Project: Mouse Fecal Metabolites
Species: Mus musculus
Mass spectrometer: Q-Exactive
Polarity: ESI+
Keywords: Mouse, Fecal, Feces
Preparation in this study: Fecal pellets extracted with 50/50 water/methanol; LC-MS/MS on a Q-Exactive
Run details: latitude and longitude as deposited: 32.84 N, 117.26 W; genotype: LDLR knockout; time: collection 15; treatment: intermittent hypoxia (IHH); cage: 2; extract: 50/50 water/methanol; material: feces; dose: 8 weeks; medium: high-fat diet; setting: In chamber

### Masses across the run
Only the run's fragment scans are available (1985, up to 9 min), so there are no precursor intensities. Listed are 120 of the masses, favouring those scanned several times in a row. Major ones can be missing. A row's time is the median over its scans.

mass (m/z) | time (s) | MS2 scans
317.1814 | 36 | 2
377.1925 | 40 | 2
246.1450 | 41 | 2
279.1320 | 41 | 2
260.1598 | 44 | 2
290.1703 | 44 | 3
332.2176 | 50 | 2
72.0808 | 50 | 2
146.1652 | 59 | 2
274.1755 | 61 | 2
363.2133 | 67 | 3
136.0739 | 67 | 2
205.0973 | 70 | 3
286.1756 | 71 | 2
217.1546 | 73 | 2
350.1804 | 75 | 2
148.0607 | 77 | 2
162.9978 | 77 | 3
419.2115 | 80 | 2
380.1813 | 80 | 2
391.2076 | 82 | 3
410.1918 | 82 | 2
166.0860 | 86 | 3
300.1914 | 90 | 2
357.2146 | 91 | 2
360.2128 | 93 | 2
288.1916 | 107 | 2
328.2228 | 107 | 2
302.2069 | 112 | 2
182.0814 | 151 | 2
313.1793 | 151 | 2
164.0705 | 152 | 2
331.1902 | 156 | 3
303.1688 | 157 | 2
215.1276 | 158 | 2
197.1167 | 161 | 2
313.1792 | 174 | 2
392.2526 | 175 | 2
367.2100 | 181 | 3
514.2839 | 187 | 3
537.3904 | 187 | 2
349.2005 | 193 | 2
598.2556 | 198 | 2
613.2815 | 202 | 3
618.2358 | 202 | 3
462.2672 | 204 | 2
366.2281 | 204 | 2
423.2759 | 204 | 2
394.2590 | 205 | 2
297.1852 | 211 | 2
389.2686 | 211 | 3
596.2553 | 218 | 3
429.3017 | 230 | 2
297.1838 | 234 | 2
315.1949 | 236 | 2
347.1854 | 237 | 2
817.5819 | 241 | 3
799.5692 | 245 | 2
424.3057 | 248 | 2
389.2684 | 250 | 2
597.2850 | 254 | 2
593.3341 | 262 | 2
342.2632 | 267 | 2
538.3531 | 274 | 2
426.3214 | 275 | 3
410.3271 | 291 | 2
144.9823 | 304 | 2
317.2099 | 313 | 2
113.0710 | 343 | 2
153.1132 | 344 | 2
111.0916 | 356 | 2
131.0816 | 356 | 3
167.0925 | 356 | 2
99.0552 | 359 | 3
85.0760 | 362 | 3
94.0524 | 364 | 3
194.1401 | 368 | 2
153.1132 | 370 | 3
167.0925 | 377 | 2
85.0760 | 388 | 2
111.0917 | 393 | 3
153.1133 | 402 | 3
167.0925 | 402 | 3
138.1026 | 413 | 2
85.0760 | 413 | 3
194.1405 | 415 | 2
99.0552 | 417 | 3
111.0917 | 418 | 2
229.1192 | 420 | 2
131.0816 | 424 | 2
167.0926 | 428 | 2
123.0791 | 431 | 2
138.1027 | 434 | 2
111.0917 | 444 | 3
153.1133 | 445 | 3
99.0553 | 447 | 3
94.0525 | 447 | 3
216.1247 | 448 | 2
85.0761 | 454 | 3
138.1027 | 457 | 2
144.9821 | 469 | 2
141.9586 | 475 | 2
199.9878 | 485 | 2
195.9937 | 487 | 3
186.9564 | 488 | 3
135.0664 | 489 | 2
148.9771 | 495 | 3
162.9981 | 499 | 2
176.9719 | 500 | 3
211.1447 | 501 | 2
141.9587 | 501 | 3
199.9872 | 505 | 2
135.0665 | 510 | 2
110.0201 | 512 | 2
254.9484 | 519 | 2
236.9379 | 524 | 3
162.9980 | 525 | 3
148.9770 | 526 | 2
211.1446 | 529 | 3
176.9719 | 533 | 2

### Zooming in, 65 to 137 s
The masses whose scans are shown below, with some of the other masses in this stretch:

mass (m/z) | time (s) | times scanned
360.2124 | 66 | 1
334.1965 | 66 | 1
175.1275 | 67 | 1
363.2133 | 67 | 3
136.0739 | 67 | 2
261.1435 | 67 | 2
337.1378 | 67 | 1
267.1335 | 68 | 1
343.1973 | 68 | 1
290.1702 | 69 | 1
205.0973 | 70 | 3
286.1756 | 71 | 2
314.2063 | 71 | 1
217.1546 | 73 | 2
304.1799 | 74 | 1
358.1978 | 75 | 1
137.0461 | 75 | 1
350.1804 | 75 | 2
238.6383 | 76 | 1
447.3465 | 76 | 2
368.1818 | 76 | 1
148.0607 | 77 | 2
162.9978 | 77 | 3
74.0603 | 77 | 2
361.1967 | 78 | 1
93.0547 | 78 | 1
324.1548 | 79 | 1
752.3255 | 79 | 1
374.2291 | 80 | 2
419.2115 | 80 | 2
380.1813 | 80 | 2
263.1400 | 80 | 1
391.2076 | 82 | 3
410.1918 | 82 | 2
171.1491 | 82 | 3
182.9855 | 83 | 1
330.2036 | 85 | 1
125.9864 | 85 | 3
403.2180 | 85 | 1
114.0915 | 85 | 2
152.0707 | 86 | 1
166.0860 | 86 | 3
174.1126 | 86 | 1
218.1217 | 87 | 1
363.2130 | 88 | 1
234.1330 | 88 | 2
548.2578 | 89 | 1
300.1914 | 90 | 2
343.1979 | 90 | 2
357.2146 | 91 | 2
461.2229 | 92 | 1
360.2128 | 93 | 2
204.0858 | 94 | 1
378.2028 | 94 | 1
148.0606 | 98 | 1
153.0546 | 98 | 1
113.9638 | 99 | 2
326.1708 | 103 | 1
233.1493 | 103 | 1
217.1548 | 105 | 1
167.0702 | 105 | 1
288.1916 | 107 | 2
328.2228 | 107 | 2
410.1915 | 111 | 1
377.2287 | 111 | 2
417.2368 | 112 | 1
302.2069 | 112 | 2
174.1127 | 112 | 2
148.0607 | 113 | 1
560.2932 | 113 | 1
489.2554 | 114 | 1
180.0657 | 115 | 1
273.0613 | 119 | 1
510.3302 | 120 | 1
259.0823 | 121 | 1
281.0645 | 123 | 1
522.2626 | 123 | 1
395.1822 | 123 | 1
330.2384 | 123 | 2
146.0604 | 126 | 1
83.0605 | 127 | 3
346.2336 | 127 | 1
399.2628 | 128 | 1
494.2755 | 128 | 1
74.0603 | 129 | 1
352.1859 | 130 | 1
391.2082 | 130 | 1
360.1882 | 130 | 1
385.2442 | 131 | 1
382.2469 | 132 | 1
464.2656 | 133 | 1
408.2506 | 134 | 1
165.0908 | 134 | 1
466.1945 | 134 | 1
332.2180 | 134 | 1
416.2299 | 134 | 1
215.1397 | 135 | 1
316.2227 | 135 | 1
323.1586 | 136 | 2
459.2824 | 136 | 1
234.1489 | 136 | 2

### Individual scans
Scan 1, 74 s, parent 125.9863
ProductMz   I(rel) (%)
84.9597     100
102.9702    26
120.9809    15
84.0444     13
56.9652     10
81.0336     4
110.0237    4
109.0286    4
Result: Reads as calcium adduct ion (CaC3H4NO2+). Confidence 0.65.

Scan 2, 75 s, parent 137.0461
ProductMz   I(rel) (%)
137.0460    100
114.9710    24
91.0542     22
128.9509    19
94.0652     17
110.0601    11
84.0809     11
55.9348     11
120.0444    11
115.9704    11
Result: Ion formula probably C5H5N4O+. This scan alone may not settle the call.

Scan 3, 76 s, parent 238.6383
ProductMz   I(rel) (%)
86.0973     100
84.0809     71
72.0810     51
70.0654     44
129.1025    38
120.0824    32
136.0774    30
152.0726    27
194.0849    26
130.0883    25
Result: Formula: undetermined. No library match.

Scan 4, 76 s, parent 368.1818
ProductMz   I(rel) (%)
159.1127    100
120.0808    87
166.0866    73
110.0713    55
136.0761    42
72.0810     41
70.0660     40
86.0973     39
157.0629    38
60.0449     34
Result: Tentatively Ser-Val-Tyr, CC(C)C(NC(=O)C(N)CO)C(=O)NC(Cc1ccc(O)cc1)C(=O)O or a related isomer (C17H25N3O6, [M+H]+). Confidence 0.52.
Annotated peaks: m/z 166.0866 C9H12NO2+ | m/z 159.1127 C7H15N2O2+ | m/z 157.0629 C9H7N3+• | m/z 136.0761 C8H10NO+ | m/z 120.0808 C8H10N+ | m/z 110.0713 C5H8N3+ | m/z 86.0973 C5H12N+ | m/z 72.0810 C4H10N+ | m/z 70.0660 C4H8N+ | m/z 60.0449 C2H6NO+
Possible structures for C17H25N3O6 [M+H]+ (probability): Ser-Val-Tyr, CC(C)C(NC(=O)C(N)CO)C(=O)NC(Cc1ccc(O)cc1)C(=O)O: 0.28 | Val-Ser-Tyr, CC(C)C(N)C(=O)NC(CO)C(=O)NC(Cc1ccc(O)cc1)C(=O)O: 0.05 | other: 0.67

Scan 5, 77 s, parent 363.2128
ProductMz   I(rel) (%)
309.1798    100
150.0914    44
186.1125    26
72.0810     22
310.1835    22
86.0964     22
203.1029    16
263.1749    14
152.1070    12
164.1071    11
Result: C16H31N2O7+; most likely C16H30N2O7 as [M+H]+. No structure assigned. Confidence 0.85.
Annotated peaks: m/z 309.1798 C16H25N2O4+ (3 H2O lost) | m/z 263.1749 C15H23N2O2+ | m/z 203.1029 C8H15N2O4+ (C8H16O3 lost) | m/z 186.1125 C9H16NO3+ (C7H15NO4 lost) | m/z 164.1071 C10H14NO+ | m/z 152.1070 C9H14NO+ | m/z 150.0914 C9H12NO+ | m/z 86.0964 C5H12N+ | m/z 72.0810 C4H10N+

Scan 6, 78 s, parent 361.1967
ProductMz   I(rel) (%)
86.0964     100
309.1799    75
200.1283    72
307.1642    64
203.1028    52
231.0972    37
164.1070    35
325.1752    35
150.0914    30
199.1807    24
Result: C16H29N2O7+; most likely C16H28N2O7 as [M+H]+. No structure assigned. Confidence 0.82.
Annotated peaks: m/z 325.1752 C16H25N2O5+ (2 H2O lost) | m/z 307.1642 C16H23N2O4+ (3 H2O lost) | m/z 231.0972 C9H15N2O5+ (C7H14O2 lost) | m/z 203.1028 C8H15N2O4+ (C8H14O3 lost) | m/z 200.1283 C10H18NO3+ (C6H11NO4 lost) | m/z 199.1807 C11H23N2O+ (C5H6O6 lost) | m/z 164.1070 C10H14NO+ (C6H15NO6 lost) | m/z 150.0914 C9H12NO+ | m/z 86.0964 C5H12N+

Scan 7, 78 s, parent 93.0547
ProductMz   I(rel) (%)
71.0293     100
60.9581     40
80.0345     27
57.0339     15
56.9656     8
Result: Ion formula C3H9O3+; adduct and structure open. Much of the strong signal is not assigned to this ion.

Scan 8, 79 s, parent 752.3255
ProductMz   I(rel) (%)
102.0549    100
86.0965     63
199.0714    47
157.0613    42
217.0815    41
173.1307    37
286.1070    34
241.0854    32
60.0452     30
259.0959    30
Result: Ion formula probably C29H50N7O16+. Confidence 0.62.
Annotated peaks: m/z 259.0959 C15H15O4+ | m/z 241.0854 C15H13O3+ | m/z 217.0815 C8H13N2O5+ | m/z 157.0613 C6H9N2O3+ | m/z 102.0549 C4H8NO2+ | m/z 86.0965 C5H12N+ | m/z 60.0452 C2H6NO+

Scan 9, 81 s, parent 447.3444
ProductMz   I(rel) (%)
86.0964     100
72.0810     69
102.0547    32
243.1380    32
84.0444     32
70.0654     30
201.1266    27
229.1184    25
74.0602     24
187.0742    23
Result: Low-mass fragments fit 102.0547 C4H8NO2+, 86.0964 C5H12N+, 84.0444 C4H6NO+, 74.0602 C3H8NO+, 72.0810 C4H10N+, 70.0654 C4H8N+. Formula: undetermined. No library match.

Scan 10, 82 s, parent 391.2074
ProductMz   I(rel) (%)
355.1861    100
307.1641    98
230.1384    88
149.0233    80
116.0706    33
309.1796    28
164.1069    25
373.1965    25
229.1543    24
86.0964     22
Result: C17H31N2O8+; most likely C17H30N2O8 as [M+H]+. No structure assigned. This scan alone may not settle the call. Confidence 0.85.
Annotated peaks: m/z 373.1965 C17H29N2O7+ (H2O lost) | m/z 355.1861 C17H27N2O6+ (2 H2O lost) | m/z 309.1796 C16H25N2O4+ | m/z 307.1641 C16H23N2O4+ | m/z 230.1384 C11H20NO4+ (C6H11NO4 lost) | m/z 229.1543 C11H21N2O3+ (C6H10O5 lost) | m/z 164.1069 C10H14NO+ | m/z 149.0233 C8H5O3+ | m/z 116.0706 C5H10NO2+ | m/z 86.0964 C5H12N+

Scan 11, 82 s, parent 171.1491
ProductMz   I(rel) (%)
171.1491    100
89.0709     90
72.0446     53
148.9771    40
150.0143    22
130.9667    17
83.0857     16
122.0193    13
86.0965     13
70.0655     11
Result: Tentatively 3-Cyclohexyl-1,1-dimethylurea, CN(C)C(=O)NC1CCCCC1 (C9H18N2O, [M+H]+). Confidence 0.60.
Annotated peaks: m/z 171.1491 C9H19N2O+ (precursor) | m/z 89.0709 C3H9N2O+ (C6H10 lost) | m/z 86.0965 C5H12N+ (C4H7NO lost) | m/z 83.0857 C6H11+ (C3H8N2O lost) | m/z 72.0446 C3H6NO+ (C6H13N lost) | m/z 70.0655 C4H8N+ (C5H11NO lost)
Possible structures for C9H18N2O [M+H]+ (probability): 3-Cyclohexyl-1,1-dimethylurea, CN(C)C(=O)NC1CCCCC1: 0.60 | other: 0.40

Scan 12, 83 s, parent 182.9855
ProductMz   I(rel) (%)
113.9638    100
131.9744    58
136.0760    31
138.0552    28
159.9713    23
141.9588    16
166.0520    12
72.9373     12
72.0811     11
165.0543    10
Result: Reads as iron adduct ion (FeC5H7N2O2+). Confidence 0.95.

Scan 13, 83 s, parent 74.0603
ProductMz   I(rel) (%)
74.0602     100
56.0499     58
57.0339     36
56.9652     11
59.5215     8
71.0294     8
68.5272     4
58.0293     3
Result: Ion formula C3H8NO+; adduct and structure open. May be an in-source fragment. Confidence 1.00.
Annotated peaks: m/z 74.0602 C3H8NO+ (precursor) | m/z 58.0293 C2H4NO+ (CH4 lost) | m/z 57.0339 C3H5O+ (NH3 lost) | m/z 56.0499 C3H6N+ (H2O lost)

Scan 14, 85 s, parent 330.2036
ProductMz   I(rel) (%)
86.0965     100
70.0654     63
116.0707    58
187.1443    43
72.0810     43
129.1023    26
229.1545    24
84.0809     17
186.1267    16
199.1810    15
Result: C15H28N3O5+; most likely C15H27N3O5 as [M+H]+. No structure assigned. Confidence 0.95. Likely class: Carboxylic acids and derivatives.
Annotated peaks: m/z 229.1545 C11H21N2O3+ (C4H7NO2 lost) | m/z 199.1810 C11H23N2O+ (C4H5NO4 lost) | m/z 187.1443 C9H19N2O2+ (C6H9NO3 lost) | m/z 186.1267 C13H16N+ | m/z 129.1023 C6H13N2O+ | m/z 116.0707 C5H10NO2+ | m/z 86.0965 C5H12N+ | m/z 84.0809 C5H10N+ | m/z 72.0810 C4H10N+ | m/z 70.0654 C4H8N+
Possible structures for C15H27N3O5 [M+H]+ (probability): Thr-Ile-Pro, CCC(C)C(NC(=O)C(N)C(C)O)C(=O)N1CCCC1C(=O)O: 0.18 | Thr-Pro-Ile, CCC(C)C(NC(=O)C1CCCN1C(=O)C(N)C(C)O)C(=O)O: 0.04 | other: 0.78

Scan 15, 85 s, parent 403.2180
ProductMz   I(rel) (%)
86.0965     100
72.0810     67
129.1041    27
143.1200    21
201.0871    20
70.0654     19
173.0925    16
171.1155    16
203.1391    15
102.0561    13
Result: Ion formula probably C17H31N4O7+. Confidence 0.53.
Annotated peaks: m/z 203.1391 C9H19N2O3+ | m/z 201.0871 C8H13N2O4+ | m/z 173.0925 C7H13N2O3+ | m/z 102.0561 C4H8NO2+ | m/z 86.0965 C5H12N+ | m/z 72.0810 C4H10N+ | m/z 70.0654 C4H8N+

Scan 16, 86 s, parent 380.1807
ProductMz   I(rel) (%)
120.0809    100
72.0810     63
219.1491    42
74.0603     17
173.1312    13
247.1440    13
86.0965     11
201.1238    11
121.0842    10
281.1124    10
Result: [M+H]+ of C18H25N3O6; probably Val-Phe-Asp, CC(C)C(N)C(=O)NC(Cc1ccccc1)C(=O)NC(CC(=O)O)C(=O)O or a near isomer. Confidence 0.71. Likely class: Polypeptides.
Annotated peaks: m/z 281.1124 C13H17N2O5+ (C5H9NO lost) | m/z 247.1440 C14H19N2O2+ (C4H7NO4 lost) | m/z 219.1491 C13H19N2O+ (C5H7NO5 lost) | m/z 201.1238 C9H17N2O3+ (C9H9NO3 lost) | m/z 120.0809 C8H10N+ | m/z 86.0965 C5H12N+ | m/z 74.0603 C3H8NO+ | m/z 72.0810 C4H10N+

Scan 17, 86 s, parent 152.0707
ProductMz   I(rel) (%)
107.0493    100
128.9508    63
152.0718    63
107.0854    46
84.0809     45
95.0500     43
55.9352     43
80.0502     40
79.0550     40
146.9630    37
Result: Ion formula C8H10NO2+; adduct and structure open.

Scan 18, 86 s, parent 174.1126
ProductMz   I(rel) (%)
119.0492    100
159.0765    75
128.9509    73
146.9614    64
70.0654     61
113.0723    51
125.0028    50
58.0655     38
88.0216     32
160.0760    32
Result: Ion formula C8H16NO3+; adduct and structure open. This scan alone may not settle the call. Much of the strong signal is not assigned to this ion.

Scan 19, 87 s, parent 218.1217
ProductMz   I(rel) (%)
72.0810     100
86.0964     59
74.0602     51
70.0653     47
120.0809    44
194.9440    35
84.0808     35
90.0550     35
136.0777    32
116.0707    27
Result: Low-mass fragments fit 116.0707 C5H10NO2+, 90.0550 C3H8NO2+, 86.0964 C5H12N+, 84.0808 C5H10N+, 74.0602 C3H8NO+, 72.0810 C4H10N+, 70.0653 C4H8N+. Ranked ion formulas (unconfirmed): C10H20NO2S+, score 0.47. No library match.

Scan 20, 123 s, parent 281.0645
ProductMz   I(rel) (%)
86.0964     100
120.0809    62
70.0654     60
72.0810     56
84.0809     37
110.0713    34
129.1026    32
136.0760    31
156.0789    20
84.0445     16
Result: Ion formula probably C12H10N4NaO3+. This ion alone may not settle the call.

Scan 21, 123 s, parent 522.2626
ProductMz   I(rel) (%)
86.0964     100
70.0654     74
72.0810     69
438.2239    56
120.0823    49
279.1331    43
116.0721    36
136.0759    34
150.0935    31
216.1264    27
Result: Low-mass fragments fit 86.0964 C5H12N+, 72.0810 C4H10N+, 70.0654 C4H8N+. Formula: undetermined. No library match.

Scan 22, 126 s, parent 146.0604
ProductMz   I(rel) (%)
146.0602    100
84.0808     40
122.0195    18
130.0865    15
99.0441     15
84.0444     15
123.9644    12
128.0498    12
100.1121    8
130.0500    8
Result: Ion formula probably C9H8NO+.

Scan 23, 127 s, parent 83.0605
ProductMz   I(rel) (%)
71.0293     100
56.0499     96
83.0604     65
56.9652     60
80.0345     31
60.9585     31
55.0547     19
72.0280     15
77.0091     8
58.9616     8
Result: Ion formula C4H7N2+; adduct and structure open. This scan alone may not settle the call. Much of the strong signal is not assigned to this ion.

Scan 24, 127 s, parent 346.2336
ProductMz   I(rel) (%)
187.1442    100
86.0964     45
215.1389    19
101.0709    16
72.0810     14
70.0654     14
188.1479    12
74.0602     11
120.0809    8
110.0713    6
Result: C16H32N3O5+; most likely C16H31N3O5 as [M+H]+. No structure assigned. Confidence 0.95. Likely class: Polypeptides.
Annotated peaks: m/z 215.1389 C10H19N2O3+ (C6H13NO2 lost) | m/z 187.1442 C9H19N2O2+ (C7H13NO3 lost) | m/z 120.0809 C8H10N+ | m/z 110.0713 C5H8N3+ | m/z 101.0709 C4H9N2O+ | m/z 86.0964 C5H12N+ | m/z 74.0602 C3H8NO+ | m/z 72.0810 C4H10N+ | m/z 70.0654 C4H8N+
Possible structures for C16H31N3O5 [M+H]+ (probability): Thr-Ile-Ile, CCC(C)C(NC(=O)C(NC(=O)C(N)C(C)O)C(C)CC)C(=O)O: 0.13 | Thr-Ile-Leu, CCC(C)C(NC(=O)C(N)C(C)O)C(=O)NC(CC(C)C)C(=O)O: 0.07 | Thr-Leu-Ile, CCC(C)C(NC(=O)C(CC(C)C)NC(=O)C(N)C(C)O)C(=O)O: 0.05 | other: 0.75

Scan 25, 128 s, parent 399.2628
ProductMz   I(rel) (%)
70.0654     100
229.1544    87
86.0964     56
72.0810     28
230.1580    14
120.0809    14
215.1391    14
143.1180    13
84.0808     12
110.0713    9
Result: Tentatively CCC(C)C(NC(=O)C1CCCN1C(=O)C(NC(=O)C(C)N)C(C)C)C(=O)O or a related isomer (C19H34N4O5, [M+H]+). Confidence 0.52. Likely class: Polypeptides.
Annotated peaks: m/z 229.1544 C11H21N2O3+ (C8H14N2O2 lost) | m/z 215.1391 C10H19N2O3+ (C9H16N2O2 lost) | m/z 143.1180 C7H15N2O+ | m/z 120.0809 C8H10N+ | m/z 110.0713 C5H8N3+ | m/z 86.0964 C5H12N+ | m/z 84.0808 C5H10N+ | m/z 72.0810 C4H10N+ | m/z 70.0654 C4H8N+
Possible structures for C19H34N4O5 [M+H]+ (probability): CCC(C)C(NC(=O)C1CCCN1C(=O)C(NC(=O)C(C)N)C(C)C)C(=O)O: 0.12 | CCC(C)C(NC(=O)C1CCCN1C(=O)C(C)NC(=O)C(N)C(C)C)C(=O)O (in silico): 0.04 | other: 0.84

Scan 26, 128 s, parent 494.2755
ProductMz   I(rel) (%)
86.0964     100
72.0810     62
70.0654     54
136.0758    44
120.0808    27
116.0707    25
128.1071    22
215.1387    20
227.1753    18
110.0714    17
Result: Low-mass fragments fit 120.0808 C8H10N+, 116.0707 C5H10NO2+, 86.0964 C5H12N+, 72.0810 C4H10N+, 70.0654 C4H8N+. Formula: undetermined. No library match.

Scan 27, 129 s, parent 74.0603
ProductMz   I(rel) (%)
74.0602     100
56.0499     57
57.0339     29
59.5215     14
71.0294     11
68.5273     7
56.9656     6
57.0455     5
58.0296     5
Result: C3H8NO+; most likely C3H7NO as [M+H]+. No structure assigned. Confidence 0.99.
Annotated peaks: m/z 74.0602 C3H8NO+ (precursor) | m/z 58.0296 C2H4NO+ (CH4 lost) | m/z 57.0339 C3H5O+ (NH3 lost) | m/z 56.0499 C3H6N+ (H2O lost)
Possible structures for C3H7NO [M+H]+ (probability): Aminoacetone, CC(=O)CN: 0.27 | Propanamide, CCC(N)=O: 0.04 | 3-Aminopropanal, NCCC=O: 0.03 | other: 0.66

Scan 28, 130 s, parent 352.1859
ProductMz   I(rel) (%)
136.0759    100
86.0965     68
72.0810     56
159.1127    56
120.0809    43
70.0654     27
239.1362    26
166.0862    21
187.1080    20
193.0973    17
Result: Tentatively Val-Ser-Phe, CC(C)C(N)C(=O)NC(CO)C(=O)NC(Cc1ccccc1)C(=O)O or a related isomer (C17H25N3O5, [M+H]+). Confidence 0.68. Likely class: Polypeptides.
Annotated peaks: m/z 193.0973 C10H13N2O2+ (C7H13NO3 lost) | m/z 187.1080 C8H15N2O3+ (C9H11NO2 lost) | m/z 166.0862 C9H12NO2+ (C8H14N2O3 lost) | m/z 159.1127 C7H15N2O2+ (C10H11NO3 lost) | m/z 136.0759 C8H10NO+ | m/z 120.0809 C8H10N+ | m/z 86.0965 C5H12N+ | m/z 72.0810 C4H10N+ | m/z 70.0654 C4H8N+

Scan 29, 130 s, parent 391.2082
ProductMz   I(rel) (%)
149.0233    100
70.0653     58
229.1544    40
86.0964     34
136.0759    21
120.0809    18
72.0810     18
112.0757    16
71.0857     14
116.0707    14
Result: C17H31N2O8+; most likely C17H30N2O8 as [M+H]+. No structure assigned. Confidence 0.76. Likely class: Carboxylic acids and derivatives.
Annotated peaks: m/z 229.1544 C11H21N2O3+ (C6H10O5 lost) | m/z 149.0233 C8H5O3+ | m/z 136.0759 C8H10NO+ | m/z 120.0809 C8H10N+ | m/z 116.0707 C5H10NO2+ | m/z 112.0757 C6H10NO+ | m/z 86.0964 C5H12N+ | m/z 72.0810 C4H10N+ | m/z 71.0857 C5H11+ | m/z 70.0653 C4H8N+

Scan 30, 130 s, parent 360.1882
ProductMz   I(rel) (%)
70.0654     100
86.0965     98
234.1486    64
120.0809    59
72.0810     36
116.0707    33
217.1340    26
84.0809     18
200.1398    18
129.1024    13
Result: Low-mass fragments fit 120.0809 C8H10N+, 116.0707 C5H10NO2+, 86.0965 C5H12N+, 84.0809 C5H10N+, 72.0810 C4H10N+, 70.0654 C4H8N+. Formula: undetermined. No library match.

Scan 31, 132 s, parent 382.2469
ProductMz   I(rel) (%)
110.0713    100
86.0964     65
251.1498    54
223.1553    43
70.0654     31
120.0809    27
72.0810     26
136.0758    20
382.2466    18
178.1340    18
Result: Tentatively CCC(C)C(NC(=O)C(Cc1cnc[nH]1)NC(=O)C(N)CC(C)C)C(=O)O or a related isomer (C18H31N5O4, [M+H]+). Confidence 0.52. Likely class: Polypeptides.
Annotated peaks: m/z 382.2466 C18H32N5O4+ (precursor) | m/z 251.1498 C12H19N4O2+ (C6H13NO2 lost) | m/z 223.1553 C11H19N4O+ (C7H13NO3 lost) | m/z 178.1340 C10H16N3+ | m/z 136.0758 C8H10NO+ | m/z 120.0809 C8H10N+ | m/z 110.0713 C5H8N3+ | m/z 86.0964 C5H12N+ | m/z 72.0810 C4H10N+ | m/z 70.0654 C4H8N+

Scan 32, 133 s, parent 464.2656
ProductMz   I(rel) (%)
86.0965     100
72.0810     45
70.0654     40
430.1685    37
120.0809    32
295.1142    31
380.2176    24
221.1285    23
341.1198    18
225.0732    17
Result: Low-mass fragments fit 120.0809 C8H10N+, 86.0965 C5H12N+, 72.0810 C4H10N+, 70.0654 C4H8N+. Formula: undetermined. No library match.

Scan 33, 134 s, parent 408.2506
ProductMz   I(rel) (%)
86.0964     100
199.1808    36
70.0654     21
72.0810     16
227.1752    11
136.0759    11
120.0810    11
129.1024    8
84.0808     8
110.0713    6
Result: Tentatively Leu-Ile-Tyr, CCC(C)C(NC(=O)C(N)CC(C)C)C(=O)NC(Cc1ccc(O)cc1)C(=O)O or a related isomer (C21H33N3O5, [M+H]+). Confidence 0.52. Likely class: Polypeptides.
Annotated peaks: m/z 227.1752 C12H23N2O2+ (C9H11NO3 lost) | m/z 199.1808 C11H23N2O+ | m/z 136.0759 C8H10NO+ | m/z 129.1024 C6H13N2O+ | m/z 120.0810 C8H10N+ | m/z 110.0713 C5H8N3+ | m/z 86.0964 C5H12N+ | m/z 84.0808 C5H10N+ | m/z 72.0810 C4H10N+ | m/z 70.0654 C4H8N+
Possible structures for C21H33N3O5 [M+H]+ (probability): Leu-Ile-Tyr, CCC(C)C(NC(=O)C(N)CC(C)C)C(=O)NC(Cc1ccc(O)cc1)C(=O)O: 0.05 | Leu-Leu-Tyr, CC(C)CC(N)C(=O)NC(CC(C)C)C(=O)NC(Cc1ccc(O)cc1)C(=O)O: 0.05 | Ile-Ile-Tyr, CCC(C)C(N)C(=O)NC(C(=O)NC(Cc1ccc(O)cc1)C(=O)O)C(C)CC: 0.03 | Ile-Leu-Tyr, CCC(C)C(N)C(=O)NC(CC(C)C)C(=O)NC(Cc1ccc(O)cc1)C(=O)O: 0.03 | other: 0.84

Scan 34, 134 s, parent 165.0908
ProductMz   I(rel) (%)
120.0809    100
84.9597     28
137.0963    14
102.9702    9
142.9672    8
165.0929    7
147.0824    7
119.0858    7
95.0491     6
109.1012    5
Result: Losses from the precursor: CO to 137.0963. Low-mass fragments fit 120.0809 C8H10N+, 119.0858 C9H11+, 109.1012 C8H13+. Formula: undetermined. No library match.

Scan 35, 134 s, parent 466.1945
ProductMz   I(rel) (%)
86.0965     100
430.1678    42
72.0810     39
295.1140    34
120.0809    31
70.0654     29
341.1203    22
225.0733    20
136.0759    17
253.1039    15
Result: Ion formula probably C20H33KN3O7+. This ion alone may not settle the call. Confidence 0.70.
Annotated peaks: m/z 253.1039 C8H17N2O7+ | m/z 225.0733 C6H13N2O7+ | m/z 136.0759 C8H10NO+ | m/z 120.0809 C8H10N+ | m/z 86.0965 C5H12N+ | m/z 72.0810 C4H10N+ | m/z 70.0654 C4H8N+

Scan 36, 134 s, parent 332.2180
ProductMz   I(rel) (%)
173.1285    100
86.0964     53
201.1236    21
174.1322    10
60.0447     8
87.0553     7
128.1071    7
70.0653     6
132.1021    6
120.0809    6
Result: Tentatively Ser-Ile-Leu, CCC(C)C(NC(=O)C(N)CO)C(=O)NC(CC(C)C)C(=O)O or a related isomer (C15H29N3O5, [M+H]+). Confidence 0.51. Likely class: Carboxylic acids and derivatives.
Annotated peaks: m/z 201.1236 C9H17N2O3+ (C6H13NO2 lost) | m/z 173.1285 C8H17N2O2+ (C7H13NO3 lost) | m/z 132.1021 C6H14NO2+ | m/z 128.1071 C7H14NO+ | m/z 120.0809 C8H10N+ | m/z 87.0553 C3H7N2O+ | m/z 86.0964 C5H12N+ | m/z 70.0653 C4H8N+ | m/z 60.0447 C2H6NO+

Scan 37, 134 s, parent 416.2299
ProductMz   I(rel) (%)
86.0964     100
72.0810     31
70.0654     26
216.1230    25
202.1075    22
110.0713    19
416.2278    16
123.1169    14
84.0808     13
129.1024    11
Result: C21H30N5O4+; most likely C21H29N5O4 as [M+H]+. No structure assigned. This scan alone may not settle the call. Confidence 0.74.
Annotated peaks: m/z 416.2278 C21H30N5O4+ (precursor) | m/z 129.1024 C6H13N2O+ | m/z 123.1169 C9H15+ | m/z 110.0713 C5H8N3+ | m/z 86.0964 C5H12N+ | m/z 84.0808 C5H10N+ | m/z 72.0810 C4H10N+ | m/z 70.0654 C4H8N+

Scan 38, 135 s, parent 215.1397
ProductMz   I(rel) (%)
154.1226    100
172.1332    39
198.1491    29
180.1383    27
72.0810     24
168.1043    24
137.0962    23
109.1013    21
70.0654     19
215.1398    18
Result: Ion formula probably C10H19N2O3+. May be an in-source fragment. Confidence 0.76.
Annotated peaks: m/z 215.1398 C10H19N2O3+ (precursor) | m/z 172.1332 C9H18NO2+ (HNCO lost) | m/z 154.1226 C9H16NO+ (CH3NO2 lost) | m/z 137.0962 C9H13O+ (CH6N2O2 lost) | m/z 109.1013 C8H13+ (C2H6N2O3 lost) | m/z 72.0810 C4H10N+ (C6H9NO3 lost) | m/z 70.0654 C4H8N+ (C6H11NO3 lost)

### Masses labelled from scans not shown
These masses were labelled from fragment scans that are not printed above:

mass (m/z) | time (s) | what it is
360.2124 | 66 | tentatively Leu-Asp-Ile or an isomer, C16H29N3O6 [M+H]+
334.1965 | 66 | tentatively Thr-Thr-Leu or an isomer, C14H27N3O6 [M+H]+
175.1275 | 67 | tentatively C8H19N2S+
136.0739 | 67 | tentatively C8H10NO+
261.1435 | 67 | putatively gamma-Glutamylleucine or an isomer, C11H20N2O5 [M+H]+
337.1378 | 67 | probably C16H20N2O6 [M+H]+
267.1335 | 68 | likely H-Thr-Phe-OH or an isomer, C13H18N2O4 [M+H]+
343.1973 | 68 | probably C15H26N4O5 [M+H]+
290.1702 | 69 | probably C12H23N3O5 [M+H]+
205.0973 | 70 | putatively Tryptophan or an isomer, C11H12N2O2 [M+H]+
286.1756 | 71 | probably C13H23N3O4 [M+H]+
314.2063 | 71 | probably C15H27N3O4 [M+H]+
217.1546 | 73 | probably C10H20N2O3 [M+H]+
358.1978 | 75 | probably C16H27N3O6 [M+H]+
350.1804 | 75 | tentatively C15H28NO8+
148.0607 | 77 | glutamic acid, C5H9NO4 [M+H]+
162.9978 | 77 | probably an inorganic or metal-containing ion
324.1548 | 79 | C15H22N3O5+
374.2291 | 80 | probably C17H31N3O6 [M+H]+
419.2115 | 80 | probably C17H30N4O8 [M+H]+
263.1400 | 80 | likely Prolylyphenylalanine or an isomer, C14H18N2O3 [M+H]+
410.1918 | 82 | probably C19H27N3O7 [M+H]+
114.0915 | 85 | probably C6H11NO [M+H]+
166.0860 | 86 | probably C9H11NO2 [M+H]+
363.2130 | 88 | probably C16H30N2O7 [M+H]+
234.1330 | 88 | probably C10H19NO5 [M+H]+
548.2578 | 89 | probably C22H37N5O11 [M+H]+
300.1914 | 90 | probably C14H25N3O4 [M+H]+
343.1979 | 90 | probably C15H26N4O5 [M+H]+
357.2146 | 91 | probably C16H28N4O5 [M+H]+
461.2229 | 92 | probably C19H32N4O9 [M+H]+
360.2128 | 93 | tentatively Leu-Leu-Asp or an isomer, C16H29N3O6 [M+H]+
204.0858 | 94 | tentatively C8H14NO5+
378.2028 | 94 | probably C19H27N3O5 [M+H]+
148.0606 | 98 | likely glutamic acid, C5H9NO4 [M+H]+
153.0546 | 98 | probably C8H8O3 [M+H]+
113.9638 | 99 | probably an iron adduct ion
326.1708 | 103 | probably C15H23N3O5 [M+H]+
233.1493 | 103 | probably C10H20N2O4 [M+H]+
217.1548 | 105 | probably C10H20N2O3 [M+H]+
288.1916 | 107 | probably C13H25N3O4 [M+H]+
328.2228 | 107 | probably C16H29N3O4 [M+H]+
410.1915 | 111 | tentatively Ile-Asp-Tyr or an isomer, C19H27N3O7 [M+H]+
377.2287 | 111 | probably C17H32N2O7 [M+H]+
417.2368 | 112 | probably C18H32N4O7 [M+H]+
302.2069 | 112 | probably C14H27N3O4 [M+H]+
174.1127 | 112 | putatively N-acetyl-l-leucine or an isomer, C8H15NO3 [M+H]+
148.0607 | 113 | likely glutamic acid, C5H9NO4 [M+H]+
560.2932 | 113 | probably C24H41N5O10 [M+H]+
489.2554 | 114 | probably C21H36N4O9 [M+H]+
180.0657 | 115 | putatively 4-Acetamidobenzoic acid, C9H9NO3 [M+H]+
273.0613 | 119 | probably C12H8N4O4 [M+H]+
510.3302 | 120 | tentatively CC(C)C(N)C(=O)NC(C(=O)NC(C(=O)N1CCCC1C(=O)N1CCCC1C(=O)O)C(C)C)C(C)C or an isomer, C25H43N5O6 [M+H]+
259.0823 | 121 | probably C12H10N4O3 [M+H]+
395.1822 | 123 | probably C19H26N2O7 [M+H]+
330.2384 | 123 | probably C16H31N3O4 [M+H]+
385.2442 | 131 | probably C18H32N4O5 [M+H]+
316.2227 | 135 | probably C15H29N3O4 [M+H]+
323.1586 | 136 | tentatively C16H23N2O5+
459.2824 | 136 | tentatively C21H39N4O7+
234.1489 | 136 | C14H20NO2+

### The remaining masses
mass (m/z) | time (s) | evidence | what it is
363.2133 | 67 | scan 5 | probably C16H30N2O7 [M+H]+
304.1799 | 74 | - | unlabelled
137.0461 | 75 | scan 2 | tentatively C5H5N4O+
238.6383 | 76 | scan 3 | unlabelled
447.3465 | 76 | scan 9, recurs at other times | unlabelled (perhaps background, or a peak's tail)
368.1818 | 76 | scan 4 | tentatively Ser-Val-Tyr or an isomer, C17H25N3O6 [M+H]+
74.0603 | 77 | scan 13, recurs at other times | C3H8NO+ (perhaps background, or a peak's tail)
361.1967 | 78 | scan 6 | probably C16H28N2O7 [M+H]+
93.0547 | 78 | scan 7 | probably C3H9O3+ (the spectrum may be mixed)
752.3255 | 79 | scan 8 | tentatively C29H50N7O16+
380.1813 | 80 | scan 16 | likely Val-Phe-Asp or an isomer, C18H25N3O6 [M+H]+
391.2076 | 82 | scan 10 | probably C17H30N2O8 [M+H]+
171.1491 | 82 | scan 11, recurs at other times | tentatively 3-Cyclohexyl-1,1-dimethylurea, C9H18N2O [M+H]+ (perhaps background, or a peak's tail)
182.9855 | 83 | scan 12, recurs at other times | probably an iron adduct ion (perhaps background, or a peak's tail)
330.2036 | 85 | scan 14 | probably C15H27N3O5 [M+H]+
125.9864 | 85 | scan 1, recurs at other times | probably a calcium adduct ion (perhaps background, or a peak's tail)
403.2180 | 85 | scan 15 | tentatively C17H31N4O7+
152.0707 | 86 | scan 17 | probably C8H10NO2+
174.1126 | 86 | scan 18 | probably C8H16NO3+ (the spectrum may be mixed)
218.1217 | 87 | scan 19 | unlabelled
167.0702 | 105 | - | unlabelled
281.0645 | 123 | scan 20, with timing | probably [M+Na]+ of the molecule that gives 259.0823 (C12H10N4O3)
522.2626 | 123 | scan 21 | unlabelled
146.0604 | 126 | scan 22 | tentatively C9H8NO+
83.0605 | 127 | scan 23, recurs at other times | probably C4H7N2+ (the spectrum may be mixed) (perhaps background, or a peak's tail)
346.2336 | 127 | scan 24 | probably C16H31N3O5 [M+H]+
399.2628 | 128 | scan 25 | tentatively CCC(C)C(NC(=O)C1CCCN1C(=O)C(NC(=O)C(C)N)C(C)C)C(=O)O or an isomer, C19H34N4O5 [M+H]+
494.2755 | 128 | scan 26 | unlabelled
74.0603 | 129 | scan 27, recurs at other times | probably C3H7NO [M+H]+ (perhaps background, or a peak's tail)
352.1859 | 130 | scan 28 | tentatively Val-Ser-Phe or an isomer, C17H25N3O5 [M+H]+
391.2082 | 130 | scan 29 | probably C17H30N2O8 [M+H]+
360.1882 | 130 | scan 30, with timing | probably [M+2Na-H]+ of the molecule that gives 316.2227 (C15H29N3O4)
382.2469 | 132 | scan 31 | tentatively CCC(C)C(NC(=O)C(Cc1cnc[nH]1)NC(=O)C(N)CC(C)C)C(=O)O or an isomer, C18H31N5O4 [M+H]+
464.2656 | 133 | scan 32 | unlabelled
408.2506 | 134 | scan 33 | tentatively Leu-Ile-Tyr or an isomer, C21H33N3O5 [M+H]+
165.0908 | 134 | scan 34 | unlabelled
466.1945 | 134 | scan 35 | tentatively C20H33KN3O7+
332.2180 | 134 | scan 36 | tentatively Ser-Ile-Leu or an isomer, C15H29N3O5 [M+H]+
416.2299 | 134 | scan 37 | probably C21H29N5O4 [M+H]+
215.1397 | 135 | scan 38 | tentatively C10H19N2O3+

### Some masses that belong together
- At 121 s, 2 masses probably come from one molecule, C12H10N4O3: 259.0823 [M+H]+ and 281.0645 [M+Na]+.
- At 135 s, 2 masses probably come from one molecule, C15H29N3O4: 316.2227 [M+H]+ and 360.1882 [M+2Na-H]+.